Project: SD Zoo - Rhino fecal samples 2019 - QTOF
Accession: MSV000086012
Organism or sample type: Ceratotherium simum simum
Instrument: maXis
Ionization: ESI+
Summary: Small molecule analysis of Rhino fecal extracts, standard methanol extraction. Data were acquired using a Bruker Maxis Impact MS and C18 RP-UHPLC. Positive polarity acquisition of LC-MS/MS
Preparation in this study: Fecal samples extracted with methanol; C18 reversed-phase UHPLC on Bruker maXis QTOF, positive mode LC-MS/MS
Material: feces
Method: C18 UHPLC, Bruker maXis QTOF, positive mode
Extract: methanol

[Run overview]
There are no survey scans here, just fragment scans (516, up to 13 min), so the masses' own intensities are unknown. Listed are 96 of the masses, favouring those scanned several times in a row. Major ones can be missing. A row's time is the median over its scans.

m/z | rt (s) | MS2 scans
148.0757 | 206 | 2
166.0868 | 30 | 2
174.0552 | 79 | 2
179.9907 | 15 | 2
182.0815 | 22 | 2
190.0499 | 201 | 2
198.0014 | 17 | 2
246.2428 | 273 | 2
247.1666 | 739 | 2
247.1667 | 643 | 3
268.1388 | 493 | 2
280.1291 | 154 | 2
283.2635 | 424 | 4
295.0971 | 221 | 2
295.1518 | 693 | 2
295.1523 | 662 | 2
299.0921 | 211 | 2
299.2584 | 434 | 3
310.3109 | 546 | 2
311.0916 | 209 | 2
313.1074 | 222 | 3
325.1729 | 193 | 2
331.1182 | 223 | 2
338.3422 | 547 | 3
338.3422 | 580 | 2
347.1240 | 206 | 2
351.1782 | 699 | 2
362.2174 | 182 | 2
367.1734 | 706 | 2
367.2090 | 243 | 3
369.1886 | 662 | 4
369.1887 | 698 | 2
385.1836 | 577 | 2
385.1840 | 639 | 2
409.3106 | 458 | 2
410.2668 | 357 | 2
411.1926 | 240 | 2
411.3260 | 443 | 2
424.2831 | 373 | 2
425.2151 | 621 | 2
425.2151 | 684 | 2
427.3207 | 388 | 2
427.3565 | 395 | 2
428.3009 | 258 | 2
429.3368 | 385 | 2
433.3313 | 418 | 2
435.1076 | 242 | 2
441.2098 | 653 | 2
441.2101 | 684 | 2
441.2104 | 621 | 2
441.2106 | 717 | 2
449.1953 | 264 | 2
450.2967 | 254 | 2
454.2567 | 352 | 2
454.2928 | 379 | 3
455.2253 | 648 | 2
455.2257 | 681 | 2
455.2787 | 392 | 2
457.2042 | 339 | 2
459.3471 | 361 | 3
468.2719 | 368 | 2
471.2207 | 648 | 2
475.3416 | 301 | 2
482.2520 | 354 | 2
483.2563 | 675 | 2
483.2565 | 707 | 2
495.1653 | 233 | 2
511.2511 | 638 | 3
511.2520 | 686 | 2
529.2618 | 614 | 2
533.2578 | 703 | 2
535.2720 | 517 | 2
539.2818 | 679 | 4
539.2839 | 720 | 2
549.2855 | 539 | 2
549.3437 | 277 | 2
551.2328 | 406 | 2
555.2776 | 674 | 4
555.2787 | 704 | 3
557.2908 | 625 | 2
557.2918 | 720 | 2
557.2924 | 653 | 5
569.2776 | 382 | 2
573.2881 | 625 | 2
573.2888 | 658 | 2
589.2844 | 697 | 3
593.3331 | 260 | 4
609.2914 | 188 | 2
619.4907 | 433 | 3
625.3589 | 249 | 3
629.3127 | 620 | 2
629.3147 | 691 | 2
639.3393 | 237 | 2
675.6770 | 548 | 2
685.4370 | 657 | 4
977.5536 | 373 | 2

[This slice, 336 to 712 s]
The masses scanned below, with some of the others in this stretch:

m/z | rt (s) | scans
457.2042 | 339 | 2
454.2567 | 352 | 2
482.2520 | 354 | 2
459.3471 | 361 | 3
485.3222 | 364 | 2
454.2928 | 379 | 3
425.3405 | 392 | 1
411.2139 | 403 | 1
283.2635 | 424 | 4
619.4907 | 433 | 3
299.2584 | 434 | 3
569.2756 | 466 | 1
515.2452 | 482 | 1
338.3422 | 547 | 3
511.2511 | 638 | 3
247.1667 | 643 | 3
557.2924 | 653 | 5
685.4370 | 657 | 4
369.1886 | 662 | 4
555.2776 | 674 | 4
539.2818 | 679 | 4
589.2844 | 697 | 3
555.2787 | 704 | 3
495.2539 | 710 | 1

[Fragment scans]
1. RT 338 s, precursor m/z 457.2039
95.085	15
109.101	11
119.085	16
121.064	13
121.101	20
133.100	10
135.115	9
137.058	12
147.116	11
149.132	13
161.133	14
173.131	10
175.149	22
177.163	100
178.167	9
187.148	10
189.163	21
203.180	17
Fragments with one fitting formula: 161.133 C12H17+, 121.101 C9H13+, 109.101 C8H13+. Formula candidates: C20H34NaO10+, score 0.19. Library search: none.

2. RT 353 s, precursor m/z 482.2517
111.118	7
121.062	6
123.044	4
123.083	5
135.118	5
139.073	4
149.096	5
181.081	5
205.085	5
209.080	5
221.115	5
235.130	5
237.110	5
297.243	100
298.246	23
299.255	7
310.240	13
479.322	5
Fragments with one fitting formula: 135.118 C10H15+, 111.118 C8H15+. No formula scored well. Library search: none.

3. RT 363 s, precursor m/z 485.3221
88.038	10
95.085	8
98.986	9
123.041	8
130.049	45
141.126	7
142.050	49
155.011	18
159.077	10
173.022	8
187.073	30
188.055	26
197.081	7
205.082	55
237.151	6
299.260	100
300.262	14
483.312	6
Best ion formula, uncertain: C30H45O5+. This scan alone may not settle the call. Some main peaks are unassigned, so the spectrum may be mixed.

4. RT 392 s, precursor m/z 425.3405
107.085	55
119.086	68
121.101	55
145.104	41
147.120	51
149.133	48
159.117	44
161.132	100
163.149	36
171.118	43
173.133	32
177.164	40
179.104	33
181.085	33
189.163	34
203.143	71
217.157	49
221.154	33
Ion formula C29H45O2+; adduct and structure open. This scan alone may not settle the call.
Assigned peaks: 221.154 C14H21O2+; 203.143 C14H19O+; 189.163 C14H21+; 177.164 C13H21+; 173.133 C13H17+; 171.118 C13H15+; 163.149 C12H19+; 161.132 C12H17+; 159.117 C12H15+; 149.133 C11H17+; 121.101 C9H13+; 119.086 C9H11+; 107.085 C8H11+

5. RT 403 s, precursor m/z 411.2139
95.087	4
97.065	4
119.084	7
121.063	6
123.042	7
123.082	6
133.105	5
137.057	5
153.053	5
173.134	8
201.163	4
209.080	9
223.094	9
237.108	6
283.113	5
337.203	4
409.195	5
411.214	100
Best ion formula, uncertain: C23H32NaO5+.
Candidates for C23H32O5 [M+Na]+, with the chance of each: CC(=O)OCC(=O)C1CCC2C3CCC4=CC(=O)CCC4(C)C3C(O)CC12C (0.31); other (0.69)
Assigned peaks: 411.214 C23H32NaO5+ (precursor); 337.203 C19H29O5+; 223.094 C10H16NaO4+; 173.134 C13H17+; 153.053 C6H10NaO3+; 121.063 C6H10NaO+; 97.065 C6H9O+; 95.087 C7H11+

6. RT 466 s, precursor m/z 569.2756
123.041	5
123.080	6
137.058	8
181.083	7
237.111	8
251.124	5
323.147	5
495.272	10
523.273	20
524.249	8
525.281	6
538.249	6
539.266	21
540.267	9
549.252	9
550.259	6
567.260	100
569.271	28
Best ion formula, uncertain: C33H37N4O5+.

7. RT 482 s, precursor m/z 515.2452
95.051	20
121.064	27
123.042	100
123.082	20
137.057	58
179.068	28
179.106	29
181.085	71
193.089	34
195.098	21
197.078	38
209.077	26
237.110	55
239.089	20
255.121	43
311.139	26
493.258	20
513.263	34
Best ion formula, uncertain: C21H35N6O9+. This spectrum alone may not be enough to confirm it.
Assigned peaks: 311.139 C18H19N2O3+; 179.106 C11H15O2+; 123.082 C8H11O+; 95.051 C6H7O+

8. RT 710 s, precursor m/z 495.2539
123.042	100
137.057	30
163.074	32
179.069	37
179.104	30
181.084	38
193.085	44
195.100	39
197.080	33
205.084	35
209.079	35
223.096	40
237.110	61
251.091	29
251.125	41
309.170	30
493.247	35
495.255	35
Formula candidates: C24H40NaO9+, score 0.10. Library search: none.

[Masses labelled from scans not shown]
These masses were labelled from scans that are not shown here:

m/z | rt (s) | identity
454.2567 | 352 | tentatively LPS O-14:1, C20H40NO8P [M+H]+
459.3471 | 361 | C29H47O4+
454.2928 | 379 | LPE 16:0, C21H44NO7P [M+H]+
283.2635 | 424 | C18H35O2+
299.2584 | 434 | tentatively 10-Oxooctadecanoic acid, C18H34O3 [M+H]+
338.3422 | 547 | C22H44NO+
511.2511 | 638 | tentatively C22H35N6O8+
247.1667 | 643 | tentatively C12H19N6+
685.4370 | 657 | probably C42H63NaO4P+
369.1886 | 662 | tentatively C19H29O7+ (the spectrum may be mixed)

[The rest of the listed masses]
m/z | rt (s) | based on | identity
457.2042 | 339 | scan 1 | not assigned
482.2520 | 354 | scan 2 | not assigned
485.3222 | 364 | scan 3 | tentatively C30H45O5+ (the spectrum may be mixed)
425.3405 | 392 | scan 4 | probably C29H45O2+
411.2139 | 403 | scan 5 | tentatively C23H32NaO5+
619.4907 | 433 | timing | probably [2M+Na]+ of the molecule that gives 299.2584 (tentatively 10-Oxooctadecanoic acid)
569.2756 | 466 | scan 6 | tentatively C33H37N4O5+
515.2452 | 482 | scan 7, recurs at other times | tentatively C21H35N6O9+ (perhaps background, or a peak's tail)
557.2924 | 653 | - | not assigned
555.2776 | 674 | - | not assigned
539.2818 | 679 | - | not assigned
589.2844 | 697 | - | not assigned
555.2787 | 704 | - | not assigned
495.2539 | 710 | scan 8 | not assigned

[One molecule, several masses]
- At 434 s, 2 masses probably come from one molecule, tentatively 10-Oxooctadecanoic acid (C18H34O3): 299.2584 [M+H]+ and 619.4907 [2M+Na]+.